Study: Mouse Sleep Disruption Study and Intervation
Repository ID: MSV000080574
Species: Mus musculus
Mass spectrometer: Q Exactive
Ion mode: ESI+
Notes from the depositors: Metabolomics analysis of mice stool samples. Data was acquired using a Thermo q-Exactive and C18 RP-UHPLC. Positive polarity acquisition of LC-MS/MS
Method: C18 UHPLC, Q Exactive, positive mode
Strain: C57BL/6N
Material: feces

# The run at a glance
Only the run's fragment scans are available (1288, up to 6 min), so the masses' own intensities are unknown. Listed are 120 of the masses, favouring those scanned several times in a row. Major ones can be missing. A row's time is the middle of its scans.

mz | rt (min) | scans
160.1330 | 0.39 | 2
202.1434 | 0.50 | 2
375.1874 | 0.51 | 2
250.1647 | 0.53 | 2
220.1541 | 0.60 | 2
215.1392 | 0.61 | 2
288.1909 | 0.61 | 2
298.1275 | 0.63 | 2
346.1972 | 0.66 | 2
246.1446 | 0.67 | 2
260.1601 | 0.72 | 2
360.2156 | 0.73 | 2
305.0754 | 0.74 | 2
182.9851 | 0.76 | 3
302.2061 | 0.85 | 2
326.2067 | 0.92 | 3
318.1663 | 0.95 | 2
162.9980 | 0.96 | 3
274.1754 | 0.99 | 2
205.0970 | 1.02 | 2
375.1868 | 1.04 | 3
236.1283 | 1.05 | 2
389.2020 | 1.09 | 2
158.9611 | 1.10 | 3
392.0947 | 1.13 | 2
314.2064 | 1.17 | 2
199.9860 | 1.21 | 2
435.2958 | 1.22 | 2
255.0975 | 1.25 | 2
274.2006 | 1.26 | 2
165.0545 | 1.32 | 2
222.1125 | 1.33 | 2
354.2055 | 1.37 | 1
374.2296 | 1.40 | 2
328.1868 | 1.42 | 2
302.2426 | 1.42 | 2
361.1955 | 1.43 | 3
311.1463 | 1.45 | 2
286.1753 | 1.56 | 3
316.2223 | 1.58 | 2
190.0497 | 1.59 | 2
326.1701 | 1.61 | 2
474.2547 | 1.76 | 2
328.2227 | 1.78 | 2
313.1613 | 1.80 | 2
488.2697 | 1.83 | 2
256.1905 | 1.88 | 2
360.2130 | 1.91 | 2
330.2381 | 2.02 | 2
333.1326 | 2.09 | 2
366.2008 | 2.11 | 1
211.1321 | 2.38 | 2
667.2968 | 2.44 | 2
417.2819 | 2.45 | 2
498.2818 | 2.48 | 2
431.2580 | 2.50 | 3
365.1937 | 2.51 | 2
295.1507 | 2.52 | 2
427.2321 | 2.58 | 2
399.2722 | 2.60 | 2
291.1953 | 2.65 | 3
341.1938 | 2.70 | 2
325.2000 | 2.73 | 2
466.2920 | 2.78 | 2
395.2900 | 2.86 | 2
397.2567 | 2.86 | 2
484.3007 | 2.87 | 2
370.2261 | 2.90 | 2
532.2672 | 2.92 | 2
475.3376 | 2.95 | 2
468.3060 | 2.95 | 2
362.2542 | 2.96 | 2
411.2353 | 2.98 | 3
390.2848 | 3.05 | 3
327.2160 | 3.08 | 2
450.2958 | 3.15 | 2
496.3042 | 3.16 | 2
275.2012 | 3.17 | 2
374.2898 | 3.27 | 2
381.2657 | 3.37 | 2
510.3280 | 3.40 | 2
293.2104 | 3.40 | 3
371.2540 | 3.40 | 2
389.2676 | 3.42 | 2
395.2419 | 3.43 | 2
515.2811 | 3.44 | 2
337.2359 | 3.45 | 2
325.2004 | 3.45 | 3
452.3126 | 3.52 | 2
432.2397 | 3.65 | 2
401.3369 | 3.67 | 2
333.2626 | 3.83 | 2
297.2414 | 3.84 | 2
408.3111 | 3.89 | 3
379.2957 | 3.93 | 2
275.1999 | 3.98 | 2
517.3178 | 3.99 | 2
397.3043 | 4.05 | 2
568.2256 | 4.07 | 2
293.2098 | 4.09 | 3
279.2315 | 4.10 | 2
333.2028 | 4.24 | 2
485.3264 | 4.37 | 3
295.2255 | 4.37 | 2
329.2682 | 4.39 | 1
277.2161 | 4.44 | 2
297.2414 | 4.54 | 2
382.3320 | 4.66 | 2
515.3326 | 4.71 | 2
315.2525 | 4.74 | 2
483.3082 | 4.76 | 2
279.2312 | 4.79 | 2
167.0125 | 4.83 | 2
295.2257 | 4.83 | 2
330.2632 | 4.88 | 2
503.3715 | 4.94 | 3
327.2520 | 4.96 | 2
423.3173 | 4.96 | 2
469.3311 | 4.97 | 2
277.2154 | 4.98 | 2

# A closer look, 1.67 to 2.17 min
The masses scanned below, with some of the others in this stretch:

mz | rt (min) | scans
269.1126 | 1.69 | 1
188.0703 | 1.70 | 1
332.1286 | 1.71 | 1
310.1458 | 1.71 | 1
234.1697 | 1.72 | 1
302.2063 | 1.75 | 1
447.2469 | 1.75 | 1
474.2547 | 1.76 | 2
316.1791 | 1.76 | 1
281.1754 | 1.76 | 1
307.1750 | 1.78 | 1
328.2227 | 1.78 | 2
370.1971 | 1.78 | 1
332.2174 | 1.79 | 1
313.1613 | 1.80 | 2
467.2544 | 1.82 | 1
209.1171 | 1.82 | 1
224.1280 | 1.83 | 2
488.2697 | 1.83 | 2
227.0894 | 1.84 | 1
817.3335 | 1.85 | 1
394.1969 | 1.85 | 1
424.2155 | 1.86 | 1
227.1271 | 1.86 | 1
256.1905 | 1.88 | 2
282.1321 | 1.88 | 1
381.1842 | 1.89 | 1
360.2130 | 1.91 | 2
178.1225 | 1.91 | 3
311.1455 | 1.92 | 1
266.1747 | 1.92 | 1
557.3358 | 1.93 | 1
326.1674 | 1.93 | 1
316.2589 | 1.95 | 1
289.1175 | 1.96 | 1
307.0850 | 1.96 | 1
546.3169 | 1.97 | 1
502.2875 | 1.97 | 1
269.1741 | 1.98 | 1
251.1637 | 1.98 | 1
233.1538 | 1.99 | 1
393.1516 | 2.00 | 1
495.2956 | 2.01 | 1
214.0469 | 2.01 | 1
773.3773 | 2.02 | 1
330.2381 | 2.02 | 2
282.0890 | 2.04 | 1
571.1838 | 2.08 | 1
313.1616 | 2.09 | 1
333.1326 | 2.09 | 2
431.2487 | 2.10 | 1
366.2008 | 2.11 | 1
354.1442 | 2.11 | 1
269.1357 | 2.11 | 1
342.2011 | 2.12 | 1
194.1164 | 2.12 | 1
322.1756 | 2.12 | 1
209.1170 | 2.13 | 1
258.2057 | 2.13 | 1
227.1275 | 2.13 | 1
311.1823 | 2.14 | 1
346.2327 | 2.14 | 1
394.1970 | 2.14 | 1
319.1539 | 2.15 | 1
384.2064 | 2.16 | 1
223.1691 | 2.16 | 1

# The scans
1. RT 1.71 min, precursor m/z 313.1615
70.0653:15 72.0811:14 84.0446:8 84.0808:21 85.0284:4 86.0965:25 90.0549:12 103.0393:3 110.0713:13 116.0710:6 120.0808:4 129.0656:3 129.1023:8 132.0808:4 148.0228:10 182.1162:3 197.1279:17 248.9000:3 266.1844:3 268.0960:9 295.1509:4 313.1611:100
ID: Neutral losses: H2O to 295.1509. Low-mass fragments fit 132.0808 C9H10N+, 120.0808 C8H10N+, 116.0710 C5H10NO2+, 103.0393 C4H7O3+, 90.0549 C3H8NO2+, 86.0965 C5H12N+, 85.0284 C4H5O2+, 84.0808 C5H10N+, 84.0446 C4H6NO+, 72.0811 C4H10N+, 70.0653 C4H8N+. Commonly read as 86.0965 (leucine or isoleucine immonium), 84.0808 (lysine or pipecolate immonium), 84.0446 (glutamate or glutamine fragment), though other structures fit. Candidate ion formulas, none certain: C11H25N2O8+, score 0.43. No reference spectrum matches.

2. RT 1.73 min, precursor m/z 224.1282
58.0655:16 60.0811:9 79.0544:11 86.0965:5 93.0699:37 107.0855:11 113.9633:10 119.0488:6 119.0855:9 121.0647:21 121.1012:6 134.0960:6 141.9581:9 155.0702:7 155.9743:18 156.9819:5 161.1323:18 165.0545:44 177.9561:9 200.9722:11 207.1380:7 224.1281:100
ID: Ion formula C12H18NO3+; adduct and structure open.
Peaks: 224.1281 C12H18NO3+ (precursor) | 165.0545 C9H9O3+ (loss of C3H9N) | 155.0702 C8H11O3+ (loss of C4H7N) | 134.0960 C9H12N+ (loss of C3H6O3) | 121.0647 C8H9O+ (loss of C4H9NO2) | 119.0855 C9H11+ (loss of C3H7NO3) | 119.0488 C8H7O+ (loss of C4H11NO2) | 107.0855 C8H11+ (loss of C4H7NO3) | 93.0699 C7H9+ (loss of C5H9NO3) | 86.0965 C5H12N+ (loss of C7H6O3) | 79.0544 C6H7+ (loss of C6H11NO3) | 60.0811 C3H10N+ (loss of C9H8O3) | 58.0655 C3H8N+ (loss of C9H10O3)

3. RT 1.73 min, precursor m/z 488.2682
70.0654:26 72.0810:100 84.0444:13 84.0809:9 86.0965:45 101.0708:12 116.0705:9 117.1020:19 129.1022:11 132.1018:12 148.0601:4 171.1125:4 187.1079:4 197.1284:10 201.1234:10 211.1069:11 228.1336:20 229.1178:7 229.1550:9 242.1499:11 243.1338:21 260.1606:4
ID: C21H38N5O8+; most likely C21H37N5O8 as [M+H]+. No structure assigned.
Structure candidates for C21H37N5O8 [M+H]+, most likely first: CC(C)CC(NC(=O)C(CCC(=O)O)NC(=O)C(CCC(N)=O)NC(=O)C(N)C(C)C)C(=O)O (in silico) 0.09 | CCC(C)C(NC(=O)C(CCC(=O)O)NC(=O)C(CCC(N)=O)NC(=O)C(N)C(C)C)C(=O)O (in silico) 0.04 | not listed 0.87
Peaks: 243.1338 C11H19N2O4+ | 242.1499 C11H20N3O3+ | 229.1550 C11H21N2O3+ | 229.1178 C10H17N2O4+ | 228.1336 C10H18N3O3+ | 211.1069 C10H15N2O3+ | 201.1234 C9H17N2O3+ | 197.1284 C10H17N2O2+ | 171.1125 C8H15N2O2+ | 148.0601 C5H10NO4+ | 132.1018 C6H14NO2+ | 129.1022 C6H13N2O+ | 117.1020 C5H13N2O+ | 116.0705 C5H10NO2+ | 101.0708 C4H9N2O+ | 86.0965 C5H12N+ | 84.0809 C5H10N+ | 84.0444 C4H6NO+ | 72.0810 C4H10N+ | 70.0654 C4H8N+

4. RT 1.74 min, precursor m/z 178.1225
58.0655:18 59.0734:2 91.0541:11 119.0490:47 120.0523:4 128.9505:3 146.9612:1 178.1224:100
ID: Ion formula C11H16NO+; adduct and structure open.
Structure candidates for C11H16NO [M]+, most likely first: (3-formylphenyl)methyl-trimethylazanium, C[N+](C)(C)Cc1cccc(C=O)c1 0.34 | (2-formylphenyl)methyl-trimethylazanium, C[N+](C)(C)Cc1ccccc1C=O 0.27 | trimethyl(phenacyl)azanium, C[N+](C)(C)CC(=O)c1ccccc1 0.16 | (4-formylphenyl)methyl-trimethylazanium, C[N+](C)(C)Cc1ccc(C=O)cc1 0.04 | not listed 0.19
Peaks: 178.1224 C11H16NO+ (precursor) | 119.0490 C8H7O+ (loss of C3H9N) | 91.0541 C7H7+ (loss of C4H9NO) | 58.0655 C3H8N+ (loss of C8H8O)

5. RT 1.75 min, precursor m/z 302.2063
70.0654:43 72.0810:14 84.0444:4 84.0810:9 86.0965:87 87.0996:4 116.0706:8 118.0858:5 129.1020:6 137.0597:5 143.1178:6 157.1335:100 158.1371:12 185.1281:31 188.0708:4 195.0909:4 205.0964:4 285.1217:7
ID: [M+H]+ of C14H27N3O4; a weak lead is Ala-Ile-Val, CCC(C)C(NC(=O)C(C)N)C(=O)NC(C(=O)O)C(C)C or something close to it.
Peaks: 185.1281 C9H17N2O2+ (loss of C5H11NO2) | 157.1335 C8H17N2O+ (loss of C6H11NO3) | 143.1178 C7H15N2O+ (loss of C7H13NO3) | 137.0597 C8H9O2+ | 129.1020 C6H13N2O+ (loss of C8H15NO3) | 118.0858 C5H12NO2+ (loss of C9H16N2O2) | 116.0706 C5H10NO2+ (loss of C9H18N2O2) | 86.0965 C5H12N+ | 84.0810 C5H10N+ | 72.0810 C4H10N+ | 70.0654 C4H8N+

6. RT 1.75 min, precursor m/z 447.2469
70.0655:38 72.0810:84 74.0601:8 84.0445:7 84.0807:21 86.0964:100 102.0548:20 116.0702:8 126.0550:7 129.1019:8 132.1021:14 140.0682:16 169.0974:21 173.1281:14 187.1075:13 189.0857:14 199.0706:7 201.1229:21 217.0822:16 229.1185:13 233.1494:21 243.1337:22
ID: C19H35N4O8+; most likely C19H34N4O8 as [M+H]+. No structure assigned. This scan alone may not settle the call.
Peaks: 243.1337 C11H19N2O4+ | 233.1494 C10H21N2O4+ | 229.1185 C10H17N2O4+ | 217.0822 C8H13N2O5+ | 201.1229 C9H17N2O3+ | 199.0706 C8H11N2O4+ | 189.0857 C7H13N2O4+ | 187.1075 C8H15N2O3+ | 173.1281 C8H17N2O2+ | 169.0974 C8H13N2O2+ | 132.1021 C6H14NO2+ | 129.1019 C6H13N2O+ | 126.0550 C6H8NO2+ | 116.0702 C5H10NO2+ | 102.0548 C4H8NO2+ | 86.0964 C5H12N+ | 84.0807 C5H10N+ | 84.0445 C4H6NO+ | 74.0601 C3H8NO+ | 72.0810 C4H10N+ | 70.0655 C4H8N+

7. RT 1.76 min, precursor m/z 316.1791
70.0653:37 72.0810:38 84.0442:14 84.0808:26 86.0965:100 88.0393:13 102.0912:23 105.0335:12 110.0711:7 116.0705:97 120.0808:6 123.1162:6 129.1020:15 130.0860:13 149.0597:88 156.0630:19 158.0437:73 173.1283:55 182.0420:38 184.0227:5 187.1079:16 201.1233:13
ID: Low-mass fragments fit 120.0808 C8H10N+, 116.0705 C5H10NO2+, 88.0393 C3H6NO2+, 86.0965 C5H12N+, 84.0808 C5H10N+, 84.0442 C4H6NO+, 72.0810 C4H10N+, 70.0653 C4H8N+. Commonly read as 86.0965 (leucine or isoleucine immonium), 84.0808 (lysine or pipecolate immonium), 70.0653 (proline immonium), though other structures fit. No confident formula. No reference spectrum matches.

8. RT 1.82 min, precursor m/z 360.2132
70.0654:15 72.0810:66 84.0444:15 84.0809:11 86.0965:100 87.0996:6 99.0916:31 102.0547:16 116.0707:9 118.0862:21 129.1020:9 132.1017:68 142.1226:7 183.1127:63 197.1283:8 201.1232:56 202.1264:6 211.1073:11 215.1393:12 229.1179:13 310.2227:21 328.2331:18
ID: [M+H]+ of C16H29N3O6; a weak lead is Glu-Val-Ile, CCC(C)C(NC(=O)C(NC(=O)C(N)CCC(=O)O)C(C)C)C(=O)O or something close to it.
Structure candidates for C16H29N3O6 [M+H]+, most likely first: Glu-Val-Ile, CCC(C)C(NC(=O)C(NC(=O)C(N)CCC(=O)O)C(C)C)C(=O)O 0.25 | Glu-Val-Leu, CC(C)CC(NC(=O)C(NC(=O)C(N)CCC(=O)O)C(C)C)C(=O)O 0.13 | not listed 0.62
Peaks: 229.1179 C10H17N2O4+ (loss of C6H13NO2) | 215.1393 C10H19N2O3+ (loss of C6H11NO3) | 211.1073 C10H15N2O3+ (loss of C6H15NO3) | 201.1232 C9H17N2O3+ (loss of C7H13NO3) | 197.1283 C10H17N2O2+ (loss of C6H13NO4) | 183.1127 C9H15N2O2+ (loss of C7H15NO4) | 142.1226 C8H16NO+ | 132.1017 C6H14NO2+ | 129.1020 C6H13N2O+ | 118.0862 C5H12NO2+ | 116.0707 C5H10NO2+ | 102.0547 C4H8NO2+ | 99.0916 C5H11N2+ | 86.0965 C5H12N+ | 84.0809 C5H10N+ | 84.0444 C4H6NO+ | 72.0810 C4H10N+ | 70.0654 C4H8N+

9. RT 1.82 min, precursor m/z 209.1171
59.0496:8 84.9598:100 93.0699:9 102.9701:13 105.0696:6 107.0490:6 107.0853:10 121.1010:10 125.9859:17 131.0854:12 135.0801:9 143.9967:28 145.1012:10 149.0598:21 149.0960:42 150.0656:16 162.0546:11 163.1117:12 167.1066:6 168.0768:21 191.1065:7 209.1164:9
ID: Best ion formula, uncertain: C12H17O3+. Some main peaks are unassigned, so the spectrum may be mixed.

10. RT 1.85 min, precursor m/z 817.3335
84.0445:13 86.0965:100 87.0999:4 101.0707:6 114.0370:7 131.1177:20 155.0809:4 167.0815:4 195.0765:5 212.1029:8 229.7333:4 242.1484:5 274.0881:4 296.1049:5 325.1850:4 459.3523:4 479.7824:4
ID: Low-mass fragments fit 101.0707 C4H9N2O+, 86.0965 C5H12N+, 84.0445 C4H6NO+. Commonly read as 86.0965 (leucine or isoleucine immonium), though other structures fit. No confident formula. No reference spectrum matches.

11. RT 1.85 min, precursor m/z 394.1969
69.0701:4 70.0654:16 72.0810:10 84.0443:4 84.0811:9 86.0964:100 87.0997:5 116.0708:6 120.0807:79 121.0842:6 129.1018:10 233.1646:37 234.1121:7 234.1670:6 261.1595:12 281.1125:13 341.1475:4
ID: C19H28N3O6+; most likely C19H27N3O6 as [M+H]+. No structure assigned.
Structure candidates for C19H27N3O6 [M+H]+, most likely first: Ile-Phe-Asp, CCC(C)C(N)C(=O)NC(Cc1ccccc1)C(=O)NC(CC(=O)O)C(=O)O 0.24 | Leu-Phe-Asp, CC(C)CC(N)C(=O)NC(Cc1ccccc1)C(=O)NC(CC(=O)O)C(=O)O 0.05 | not listed 0.71
Peaks: 341.1475 C19H21N2O4+ (loss of 2 H2O + NH3) | 281.1125 C13H17N2O5+ (loss of C6H11NO) | 261.1595 C15H21N2O2+ (loss of C4H7NO4) | 234.1121 C13H16NO3+ (loss of C6H12N2O3) | 233.1646 C14H21N2O+ (loss of C5H7NO5) | 129.1018 C6H13N2O+ | 120.0807 C8H10N+ | 116.0708 C5H10NO2+ | 86.0964 C5H12N+ | 84.0811 C5H10N+ | 84.0443 C4H6NO+ | 72.0810 C4H10N+ | 70.0654 C4H8N+

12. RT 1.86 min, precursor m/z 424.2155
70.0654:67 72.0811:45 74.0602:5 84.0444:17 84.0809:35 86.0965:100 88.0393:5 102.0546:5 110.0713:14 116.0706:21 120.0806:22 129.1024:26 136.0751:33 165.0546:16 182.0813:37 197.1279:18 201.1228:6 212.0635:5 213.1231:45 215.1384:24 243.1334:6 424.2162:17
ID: C17H31N5NaO6+; most likely C17H31N5O6 as [M+Na]+. No structure assigned. Another ion of the same compound would help confirm this.
Peaks: 424.2162 C17H31N5NaO6+ (precursor) | 215.1384 C10H19N2O3+ | 213.1231 C10H17N2O3+ | 201.1228 C9H17N2O3+ | 197.1279 C10H17N2O2+ | 182.0813 C9H12NO3+ | 165.0546 C9H9O3+ | 136.0751 C8H10NO+ | 129.1024 C6H13N2O+ | 120.0806 C8H10N+ | 116.0706 C5H10NO2+ | 110.0713 C5H8N3+ | 102.0546 C4H8NO2+ | 88.0393 C3H6NO2+ | 86.0965 C5H12N+ | 84.0809 C5H10N+ | 84.0444 C4H6NO+ | 74.0602 C3H8NO+ | 72.0811 C4H10N+ | 70.0654 C4H8N+

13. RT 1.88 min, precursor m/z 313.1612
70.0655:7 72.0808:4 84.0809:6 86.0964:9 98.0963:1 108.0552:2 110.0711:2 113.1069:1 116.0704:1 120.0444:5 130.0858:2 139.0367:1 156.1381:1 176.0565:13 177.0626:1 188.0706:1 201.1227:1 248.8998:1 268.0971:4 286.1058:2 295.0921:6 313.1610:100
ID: Low-mass fragments fit 116.0704 C5H10NO2+, 113.1069 C6H13N2+, 98.0963 C6H12N+, 86.0964 C5H12N+, 84.0809 C5H10N+, 72.0808 C4H10N+, 70.0655 C4H8N+. Commonly read as 86.0964 (leucine or isoleucine immonium), 84.0809 (lysine or pipecolate immonium), 70.0655 (proline immonium), though other structures fit. No confident formula. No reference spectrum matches.

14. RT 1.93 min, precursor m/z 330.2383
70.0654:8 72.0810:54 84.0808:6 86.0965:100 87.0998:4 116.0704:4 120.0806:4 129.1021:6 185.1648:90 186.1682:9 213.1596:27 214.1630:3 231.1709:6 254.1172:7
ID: C16H32N3O4+; most likely C16H31N3O4 as [M+H]+. No structure assigned. Likely class: Polypeptides.
Structure candidates for C16H31N3O4 [M+H]+, most likely first: Leu-Val-Val, CC(C)CC(N)C(=O)NC(C(=O)NC(C(=O)O)C(C)C)C(C)C 0.11 | Ile-Val-Val, CCC(C)C(N)C(=O)NC(C(=O)NC(C(=O)O)C(C)C)C(C)C 0.05 | Val-Ile-Val, CCC(C)C(NC(=O)C(N)C(C)C)C(=O)NC(C(=O)O)C(C)C 0.05 | Val-Leu-Val, CC(C)CC(NC(=O)C(N)C(C)C)C(=O)NC(C(=O)O)C(C)C 0.03 | not listed 0.76
Peaks: 231.1709 C11H23N2O3+ (loss of C5H9NO) | 213.1596 C11H21N2O2+ (loss of C5H11NO2) | 185.1648 C10H21N2O+ (loss of C6H11NO3) | 129.1021 C6H13N2O+ | 120.0806 C8H10N+ | 116.0704 C5H10NO2+ | 86.0965 C5H12N+ | 84.0808 C5H10N+ | 72.0810 C4H10N+ | 70.0654 C4H8N+

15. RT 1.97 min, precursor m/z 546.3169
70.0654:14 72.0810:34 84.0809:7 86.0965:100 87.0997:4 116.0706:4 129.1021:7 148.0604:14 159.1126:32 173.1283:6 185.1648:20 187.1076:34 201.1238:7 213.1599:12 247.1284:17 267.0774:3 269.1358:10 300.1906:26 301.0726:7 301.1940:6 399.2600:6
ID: C24H44N5O9+; most likely C24H43N5O9 as [M+H]+. No structure assigned.
Peaks: 300.1906 C14H26N3O4+ | 269.1358 C9H21N2O7+ | 247.1284 C10H19N2O5+ | 213.1599 C11H21N2O2+ | 201.1238 C9H17N2O3+ | 187.1076 C8H15N2O3+ | 185.1648 C10H21N2O+ | 173.1283 C8H17N2O2+ | 159.1126 C7H15N2O2+ | 148.0604 C5H10NO4+ | 129.1021 C6H13N2O+ | 86.0965 C5H12N+ | 84.0809 C5H10N+ | 72.0810 C4H10N+ | 70.0654 C4H8N+

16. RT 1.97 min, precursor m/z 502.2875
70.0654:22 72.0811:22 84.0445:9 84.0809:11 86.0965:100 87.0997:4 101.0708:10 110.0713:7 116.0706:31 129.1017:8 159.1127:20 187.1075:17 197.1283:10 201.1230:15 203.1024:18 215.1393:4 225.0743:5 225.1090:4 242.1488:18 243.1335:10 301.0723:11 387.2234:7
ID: C22H40N5O8+; most likely C22H39N5O8 as [M+H]+. No structure assigned.
Peaks: 387.2234 C17H31N4O6+ (loss of C5H9NO2) | 243.1335 C11H19N2O4+ | 242.1488 C11H20N3O3+ | 203.1024 C8H15N2O4+ | 201.1230 C9H17N2O3+ | 197.1283 C10H17N2O2+ | 187.1075 C8H15N2O3+ | 159.1127 C7H15N2O2+ | 129.1017 C6H13N2O+ | 116.0706 C5H10NO2+ | 110.0713 C5H8N3+ | 101.0708 C4H9N2O+ | 86.0965 C5H12N+ | 84.0809 C5H10N+ | 84.0445 C4H6NO+ | 72.0811 C4H10N+ | 70.0654 C4H8N+

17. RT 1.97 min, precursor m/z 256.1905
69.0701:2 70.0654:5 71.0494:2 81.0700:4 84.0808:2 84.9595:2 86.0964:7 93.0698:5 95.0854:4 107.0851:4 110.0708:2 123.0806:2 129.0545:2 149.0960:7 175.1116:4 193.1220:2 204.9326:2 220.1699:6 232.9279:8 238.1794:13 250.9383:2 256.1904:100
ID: Best ion formula, uncertain: C14H26NO3+.
Peaks: 256.1904 C14H26NO3+ (precursor) | 238.1794 C14H24NO2+ (loss of H2O) | 220.1699 C14H22NO+ (loss of 2 H2O) | 193.1220 C12H17O2+ | 175.1116 C12H15O+ | 129.0545 C6H9O3+ (loss of C8H17N) | 123.0806 C8H11O+ (loss of C6H15NO2) | 107.0851 C8H11+ (loss of C6H15NO3) | 95.0854 C7H11+ (loss of C7H15NO3) | 93.0698 C7H9+ (loss of C7H17NO3) | 86.0964 C5H12N+ (loss of C9H14O3) | 84.0808 C5H10N+ (loss of C9H16O3) | 81.0700 C6H9+ (loss of C8H17NO3) | 71.0494 C4H7O+ (loss of C10H19NO2) | 70.0654 C4H8N+ (loss of C10H18O3) | 69.0701 C5H9+ (loss of C9H17NO3)

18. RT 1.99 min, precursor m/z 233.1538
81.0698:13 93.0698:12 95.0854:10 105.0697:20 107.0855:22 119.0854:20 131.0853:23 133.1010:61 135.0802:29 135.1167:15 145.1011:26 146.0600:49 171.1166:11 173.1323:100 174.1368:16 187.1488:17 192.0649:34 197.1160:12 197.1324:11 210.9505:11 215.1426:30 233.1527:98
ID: Ion formula C15H21O2+; adduct and structure open.
Peaks: 233.1527 C15H21O2+ (precursor) | 215.1426 C15H19O+ (loss of H2O) | 197.1324 C15H17+ (loss of 2 H2O) | 187.1488 C14H19+ (loss of CH2O2) | 173.1323 C13H17+ (loss of C2H4O2) | 171.1166 C13H15+ (loss of C2H6O2) | 145.1011 C11H13+ (loss of C4H8O2) | 135.1167 C10H15+ (loss of C5H6O2) | 135.0802 C9H11O+ (loss of C6H10O) | 133.1010 C10H13+ (loss of C5H8O2) | 131.0853 C10H11+ (loss of C5H10O2) | 119.0854 C9H11+ (loss of C6H10O2) | 107.0855 C8H11+ (loss of C7H10O2) | 105.0697 C8H9+ (loss of C7H12O2) | 95.0854 C7H11+ (loss of C8H10O2) | 93.0698 C7H9+ (loss of C8H12O2) | 81.0698 C6H9+ (loss of C9H12O2)

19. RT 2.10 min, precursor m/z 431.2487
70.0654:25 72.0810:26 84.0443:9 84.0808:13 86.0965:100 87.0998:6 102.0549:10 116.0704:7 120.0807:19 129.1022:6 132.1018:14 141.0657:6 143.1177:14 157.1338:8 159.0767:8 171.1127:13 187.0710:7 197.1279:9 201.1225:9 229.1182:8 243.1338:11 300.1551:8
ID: C19H35N4O7+; most likely C19H34N4O7 as [M+H]+. No structure assigned.
Peaks: 300.1551 C13H22N3O5+ (loss of C6H13NO2) | 243.1338 C11H19N2O4+ (loss of C8H16N2O3) | 229.1182 C10H17N2O4+ | 201.1225 C9H17N2O3+ | 197.1279 C10H17N2O2+ | 187.0710 C7H11N2O4+ | 171.1127 C8H15N2O2+ | 159.0767 C6H11N2O3+ | 157.1338 C8H17N2O+ | 143.1177 C7H15N2O+ | 141.0657 C6H9N2O2+ | 132.1018 C6H14NO2+ | 129.1022 C6H13N2O+ | 120.0807 C8H10N+ | 116.0704 C5H10NO2+ | 102.0549 C4H8NO2+ | 86.0965 C5H12N+ | 84.0808 C5H10N+ | 84.0443 C4H6NO+ | 72.0810 C4H10N+ | 70.0654 C4H8N+

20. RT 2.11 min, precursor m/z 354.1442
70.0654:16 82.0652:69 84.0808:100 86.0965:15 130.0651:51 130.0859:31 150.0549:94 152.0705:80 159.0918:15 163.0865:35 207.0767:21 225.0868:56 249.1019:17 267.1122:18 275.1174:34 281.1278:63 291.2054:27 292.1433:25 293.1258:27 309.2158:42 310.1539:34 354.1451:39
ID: Tentatively Cc1ncc(CO)c(C2NC(C(=O)O)Cc3c2[nH]c2ccccc32)c1O (C19H19N3O4, [M+H]+).
Structure candidates for C19H19N3O4 [M+H]+, most likely first: Cc1ncc(CO)c(C2NC(C(=O)O)Cc3c2[nH]c2ccccc32)c1O 0.53 | not listed 0.47
Peaks: 354.1451 C19H20N3O4+ (precursor) | 310.1539 C18H20N3O2+ (loss of CO2) | 292.1433 C18H18N3O+ (loss of CH2O3) | 281.1278 C17H17N2O2+ (loss of C2H3NO2) | 275.1174 C18H15N2O+ (loss of CH5NO3) | 267.1122 C16H15N2O2+ (loss of C3H5NO2) | 249.1019 C16H13N2O+ (loss of C3H7NO3) | 225.0868 C10H13N2O4+ (loss of C9H7N) | 207.0767 C10H11N2O3+ (loss of C9H9NO) | 163.0865 C9H11N2O+ (loss of C10H9NO3) | 159.0918 C10H11N2+ (loss of C9H9NO4) | 152.0705 C8H10NO2+ | 150.0549 C8H8NO2+ | 130.0859 C6H12NO2+ | 130.0651 C9H8N+ | 86.0965 C5H12N+ | 84.0808 C5H10N+ | 82.0652 C5H8N+ | 70.0654 C4H8N+

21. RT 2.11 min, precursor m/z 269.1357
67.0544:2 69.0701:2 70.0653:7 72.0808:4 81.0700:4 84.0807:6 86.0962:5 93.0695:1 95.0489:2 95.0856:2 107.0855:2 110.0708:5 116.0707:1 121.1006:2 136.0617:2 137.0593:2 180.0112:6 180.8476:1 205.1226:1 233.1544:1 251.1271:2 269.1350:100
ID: Low-mass fragments fit 116.0707 C5H10NO2+, 107.0855 C8H11+, 95.0856 C7H11+, 93.0695 C7H9+, 86.0962 C5H12N+, 84.0807 C5H10N+, 81.0700 C6H9+, 72.0808 C4H10N+, 70.0653 C4H8N+, 69.0701 C5H9+, 67.0544 C5H7+. Commonly read as 86.0962 (leucine or isoleucine immonium), 84.0807 (lysine or pipecolate immonium), 70.0653 (proline immonium), though other structures fit. No confident formula. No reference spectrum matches.

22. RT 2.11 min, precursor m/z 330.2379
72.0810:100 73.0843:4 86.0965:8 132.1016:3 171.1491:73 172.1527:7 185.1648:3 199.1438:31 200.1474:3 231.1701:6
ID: C16H32N3O4+; most likely C16H31N3O4 as [M+H]+. No structure assigned.
Structure candidates for C16H31N3O4 [M+H]+, most likely first: Val-Val-Leu, CC(C)CC(NC(=O)C(NC(=O)C(N)C(C)C)C(C)C)C(=O)O 0.29 | Val-Val-Ile, CCC(C)C(NC(=O)C(NC(=O)C(N)C(C)C)C(C)C)C(=O)O 0.18 | not listed 0.53
Peaks: 231.1701 C11H23N2O3+ (loss of C5H9NO) | 199.1438 C10H19N2O2+ (loss of C6H13NO2) | 171.1491 C9H19N2O+ (loss of C7H13NO3) | 86.0965 C5H12N+ | 72.0810 C4H10N+

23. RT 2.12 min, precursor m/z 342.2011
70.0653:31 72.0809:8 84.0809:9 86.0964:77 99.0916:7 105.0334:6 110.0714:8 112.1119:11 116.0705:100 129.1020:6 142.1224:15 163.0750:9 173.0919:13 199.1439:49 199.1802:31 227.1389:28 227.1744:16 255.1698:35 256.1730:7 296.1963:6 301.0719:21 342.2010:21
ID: C16H28N3O5+; most likely C16H27N3O5 as [M+H]+. No structure assigned.
Peaks: 342.2010 C16H28N3O5+ (precursor) | 296.1963 C15H26N3O3+ (loss of CH2O2) | 255.1698 C13H23N2O3+ (loss of C3H5NO2) | 227.1744 C12H23N2O2+ (loss of C4H5NO3) | 227.1389 C11H19N2O3+ (loss of C5H9NO2) | 199.1802 C11H23N2O+ (loss of C5H5NO4) | 199.1439 C10H19N2O2+ (loss of C6H9NO3) | 173.0919 C7H13N2O3+ (loss of C9H15NO2) | 163.0750 C10H11O2+ (loss of C6H17N3O3) | 142.1224 C8H16NO+ | 129.1020 C6H13N2O+ | 116.0705 C5H10NO2+ | 112.1119 C7H14N+ | 110.0714 C5H8N3+ | 105.0334 C7H5O+ | 99.0916 C5H11N2+ | 86.0964 C5H12N+ | 84.0809 C5H10N+ | 72.0809 C4H10N+ | 70.0653 C4H8N+

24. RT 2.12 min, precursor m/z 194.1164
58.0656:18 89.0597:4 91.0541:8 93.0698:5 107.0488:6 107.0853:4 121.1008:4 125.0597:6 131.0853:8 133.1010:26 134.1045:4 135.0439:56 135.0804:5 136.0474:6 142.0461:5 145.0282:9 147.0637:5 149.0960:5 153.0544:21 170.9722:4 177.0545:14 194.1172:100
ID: Best ion formula, uncertain: C11H16NO2+.
Peaks: 194.1172 C11H16NO2+ (precursor) | 149.0960 C10H13O+ (loss of CH3NO) | 135.0804 C9H11O+ (loss of C2H5NO) | 135.0439 C8H7O2+ (loss of C3H9N) | 133.1010 C10H13+ (loss of CH3NO2) | 131.0853 C10H11+ (loss of CH5NO2) | 125.0597 C7H9O2+ (loss of C4H7N) | 107.0853 C8H11+ (loss of C3H5NO2) | 107.0488 C7H7O+ (loss of C4H9NO) | 93.0698 C7H9+ (loss of C4H7NO2) | 91.0541 C7H7+ (loss of C4H9NO2) | 58.0656 C3H8N+ (loss of C8H8O2)

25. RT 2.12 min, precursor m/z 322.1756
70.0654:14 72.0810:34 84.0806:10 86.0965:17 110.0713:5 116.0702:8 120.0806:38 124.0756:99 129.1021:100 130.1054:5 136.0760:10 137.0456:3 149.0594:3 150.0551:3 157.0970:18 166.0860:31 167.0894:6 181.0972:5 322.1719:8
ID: C16H24N3O4+; most likely C16H23N3O4 as [M+H]+. No structure assigned.
Peaks: 181.0972 C9H13N2O2+ (loss of C7H11NO2) | 166.0860 C9H12NO2+ (loss of C7H12N2O2) | 157.0970 C7H13N2O2+ (loss of C9H11NO2) | 136.0760 C8H10NO+ (loss of C8H14N2O3) | 129.1021 C6H13N2O+ (loss of C10H11NO3) | 124.0756 C7H10NO+ (loss of C9H14N2O3) | 120.0806 C8H10N+ | 116.0702 C5H10NO2+ | 110.0713 C5H8N3+ | 86.0965 C5H12N+ | 84.0806 C5H10N+ | 72.0810 C4H10N+ | 70.0654 C4H8N+

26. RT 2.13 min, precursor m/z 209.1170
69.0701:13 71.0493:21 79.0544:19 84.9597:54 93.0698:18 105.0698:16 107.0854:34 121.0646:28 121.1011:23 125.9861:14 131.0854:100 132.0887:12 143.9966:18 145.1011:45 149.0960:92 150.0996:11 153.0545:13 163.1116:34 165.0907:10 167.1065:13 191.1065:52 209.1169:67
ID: Ion formula C12H17O3+; adduct and structure open.
Structure candidates, most likely first: 12-hydroxyjasmonic acid, O=C(O)CC1CCC(=O)C1CC=CCCO as [M+H-H2O]+ 0.08 | 4'-hydroxyjasmonic acid, CC(O)C=CCC1C(=O)CCC1CC(=O)O as [M+H-H2O]+ 0.04 | 2-[4-oxo-5-[(Z)-pent-2-enyl]cyclopent-2-en-1-yl]acetic acid, CCC=CCC1C(=O)C=CC1CC(=O)O as [M+H]+ 0.04 | not listed 0.84
Peaks: 209.1169 C12H17O3+ (precursor) | 191.1065 C12H15O2+ (loss of H2O) | 167.1065 C10H15O2+ (loss of C2H2O) | 165.0907 C10H13O2+ (loss of C2H4O) | 163.1116 C11H15O+ (loss of CH2O2) | 153.0545 C8H9O3+ (loss of C4H8) | 149.0960 C10H13O+ (loss of C2H4O2) | 145.1011 C11H13+ (loss of CH2O2 + H2O) | 131.0854 C10H11+ (loss of C2H6O3) | 121.0646 C8H9O+ (loss of C4H8O2) | 107.0854 C8H11+ (loss of C4H6O3) | 105.0698 C8H9+ (loss of C4H8O3) | 93.0698 C7H9+ (loss of C5H8O3) | 79.0544 C6H7+ (loss of C6H10O3) | 71.0493 C4H7O+ (loss of C8H10O2) | 69.0701 C5H9+ (loss of C7H8O3)

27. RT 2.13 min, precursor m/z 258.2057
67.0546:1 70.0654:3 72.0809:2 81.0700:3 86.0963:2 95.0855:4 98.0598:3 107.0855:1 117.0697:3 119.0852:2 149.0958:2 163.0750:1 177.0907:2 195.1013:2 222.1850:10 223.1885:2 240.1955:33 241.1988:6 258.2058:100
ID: C14H28NO3+; most likely C14H27NO3 as [M+H]+. No structure assigned.
Structure candidates for C14H27NO3 [M+H]+, most likely first: CC1NC(CCCCCCCC(=O)O)CCC1O 0.20 | not listed 0.80
Peaks: 258.2058 C14H28NO3+ (precursor) | 240.1955 C14H26NO2+ (loss of H2O) | 222.1850 C14H24NO+ (loss of 2 H2O) | 119.0852 C9H11+ | 117.0697 C9H9+ | 107.0855 C8H11+ | 98.0598 C5H8NO+ (loss of C9H20O2) | 95.0855 C7H11+ (loss of C7H17NO3) | 86.0963 C5H12N+ (loss of C9H16O3) | 81.0700 C6H9+ (loss of C8H19NO3) | 72.0809 C4H10N+ (loss of C10H18O3) | 70.0654 C4H8N+ (loss of C10H20O3) | 67.0546 C5H7+ (loss of C9H21NO3)

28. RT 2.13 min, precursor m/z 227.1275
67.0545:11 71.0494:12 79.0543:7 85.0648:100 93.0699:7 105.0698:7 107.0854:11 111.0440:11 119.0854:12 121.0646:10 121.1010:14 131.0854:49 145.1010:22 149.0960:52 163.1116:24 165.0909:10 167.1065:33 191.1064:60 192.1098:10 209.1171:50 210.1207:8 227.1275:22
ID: Formula C12H18O4, ion [M+H]+. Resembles 12-hydroxyjasmonic acid (O=C(O)CC1CCC(=O)C1CC=CCCO) but not peak for peak; possibly an isomer.
Peaks: 227.1275 C12H19O4+ (precursor) | 209.1171 C12H17O3+ (loss of H2O) | 191.1064 C12H15O2+ (loss of 2 H2O) | 167.1065 C10H15O2+ (loss of C2H4O2) | 165.0909 C10H13O2+ (loss of C2H6O2) | 163.1116 C11H15O+ (loss of CH2O2 + H2O) | 149.0960 C10H13O+ (loss of C2H6O3) | 145.1010 C11H13+ | 131.0854 C10H11+ | 119.0854 C9H11+ (loss of C3H8O4) | 111.0440 C6H7O2+ (loss of C6H12O2) | 105.0698 C8H9+ (loss of C4H10O4) | 93.0699 C7H9+ (loss of C5H10O4) | 85.0648 C5H9O+ (loss of C7H10O3) | 79.0543 C6H7+ (loss of C6H12O4) | 71.0494 C4H7O+ (loss of C8H12O3) | 67.0545 C5H7+ (loss of C7H12O4)

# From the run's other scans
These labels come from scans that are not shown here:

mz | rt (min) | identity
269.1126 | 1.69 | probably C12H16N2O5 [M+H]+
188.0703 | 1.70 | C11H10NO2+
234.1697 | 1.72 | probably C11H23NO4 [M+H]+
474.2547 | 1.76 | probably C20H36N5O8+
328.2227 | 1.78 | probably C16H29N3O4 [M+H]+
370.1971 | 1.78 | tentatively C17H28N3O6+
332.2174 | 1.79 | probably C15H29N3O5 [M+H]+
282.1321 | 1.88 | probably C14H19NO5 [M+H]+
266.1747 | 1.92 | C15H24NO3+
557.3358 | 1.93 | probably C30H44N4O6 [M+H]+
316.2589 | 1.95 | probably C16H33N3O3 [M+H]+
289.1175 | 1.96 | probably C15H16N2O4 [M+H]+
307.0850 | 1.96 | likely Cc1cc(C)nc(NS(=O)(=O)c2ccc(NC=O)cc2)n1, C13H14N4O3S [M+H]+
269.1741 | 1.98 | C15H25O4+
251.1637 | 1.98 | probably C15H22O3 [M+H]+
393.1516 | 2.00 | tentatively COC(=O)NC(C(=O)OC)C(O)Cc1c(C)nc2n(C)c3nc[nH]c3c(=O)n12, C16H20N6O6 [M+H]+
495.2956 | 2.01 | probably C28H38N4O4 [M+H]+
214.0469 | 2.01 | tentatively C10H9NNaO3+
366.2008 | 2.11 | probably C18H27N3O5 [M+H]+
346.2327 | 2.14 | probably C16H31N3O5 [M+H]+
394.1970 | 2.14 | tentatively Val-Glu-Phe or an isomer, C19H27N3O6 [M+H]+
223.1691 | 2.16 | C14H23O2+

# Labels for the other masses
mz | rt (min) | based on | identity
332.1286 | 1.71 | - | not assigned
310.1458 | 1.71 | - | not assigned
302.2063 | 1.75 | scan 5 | tentatively Ala-Ile-Val or an isomer, C14H27N3O4 [M+H]+
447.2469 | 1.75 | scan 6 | probably C19H34N4O8 [M+H]+
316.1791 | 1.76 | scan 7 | not assigned
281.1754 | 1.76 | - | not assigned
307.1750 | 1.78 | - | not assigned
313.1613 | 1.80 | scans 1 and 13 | not assigned
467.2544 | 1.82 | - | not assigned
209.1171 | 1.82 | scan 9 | tentatively C12H17O3+ (the spectrum may be mixed)
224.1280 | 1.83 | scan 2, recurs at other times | C12H18NO3+ (perhaps background, or a peak's tail)
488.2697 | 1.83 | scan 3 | probably C21H37N5O8 [M+H]+
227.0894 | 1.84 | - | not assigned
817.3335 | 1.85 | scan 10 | not assigned
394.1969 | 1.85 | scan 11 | probably C19H27N3O6 [M+H]+
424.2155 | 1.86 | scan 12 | probably C17H31N5O6 [M+Na]+
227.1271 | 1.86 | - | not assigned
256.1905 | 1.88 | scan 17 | tentatively C14H26NO3+
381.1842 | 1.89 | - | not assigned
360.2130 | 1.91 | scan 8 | tentatively Glu-Val-Ile or an isomer, C16H29N3O6 [M+H]+
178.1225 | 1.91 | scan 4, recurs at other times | C11H16NO+ (perhaps background, or a peak's tail)
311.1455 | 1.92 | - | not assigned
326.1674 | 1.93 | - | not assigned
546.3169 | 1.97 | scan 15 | probably C24H43N5O9 [M+H]+
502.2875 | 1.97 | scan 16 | probably C22H39N5O8 [M+H]+
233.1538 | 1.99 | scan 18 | C15H21O2+
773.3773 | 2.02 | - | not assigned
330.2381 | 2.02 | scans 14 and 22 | probably C16H31N3O4 [M+H]+
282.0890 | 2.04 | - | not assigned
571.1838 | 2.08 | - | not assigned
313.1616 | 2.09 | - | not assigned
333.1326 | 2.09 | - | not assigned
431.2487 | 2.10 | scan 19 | probably C19H34N4O7 [M+H]+
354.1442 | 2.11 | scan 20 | tentatively Cc1ncc(CO)c(C2NC(C(=O)O)Cc3c2[nH]c2ccccc32)c1O, C19H19N3O4 [M+H]+
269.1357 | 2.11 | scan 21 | not assigned
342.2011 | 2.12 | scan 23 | probably C16H27N3O5 [M+H]+
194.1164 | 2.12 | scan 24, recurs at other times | tentatively C11H16NO2+ (perhaps background, or a peak's tail)
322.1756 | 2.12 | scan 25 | probably C16H23N3O4 [M+H]+
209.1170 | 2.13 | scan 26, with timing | probably [M+H-H2O]+ of the molecule that gives 227.1275 (tentatively 12-hydroxyjasmonic acid or an isomer)
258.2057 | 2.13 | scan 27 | probably C14H27NO3 [M+H]+
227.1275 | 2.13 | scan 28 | tentatively 12-hydroxyjasmonic acid or an isomer, C12H18O4 [M+H]+
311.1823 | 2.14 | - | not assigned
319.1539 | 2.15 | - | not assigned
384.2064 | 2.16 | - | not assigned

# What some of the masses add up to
- At 2.13 min, 2 masses probably come from one molecule, tentatively 12-hydroxyjasmonic acid or an isomer (C12H18O4): 227.1275 [M+H]+ and 209.1170 [M+H-H2O]+.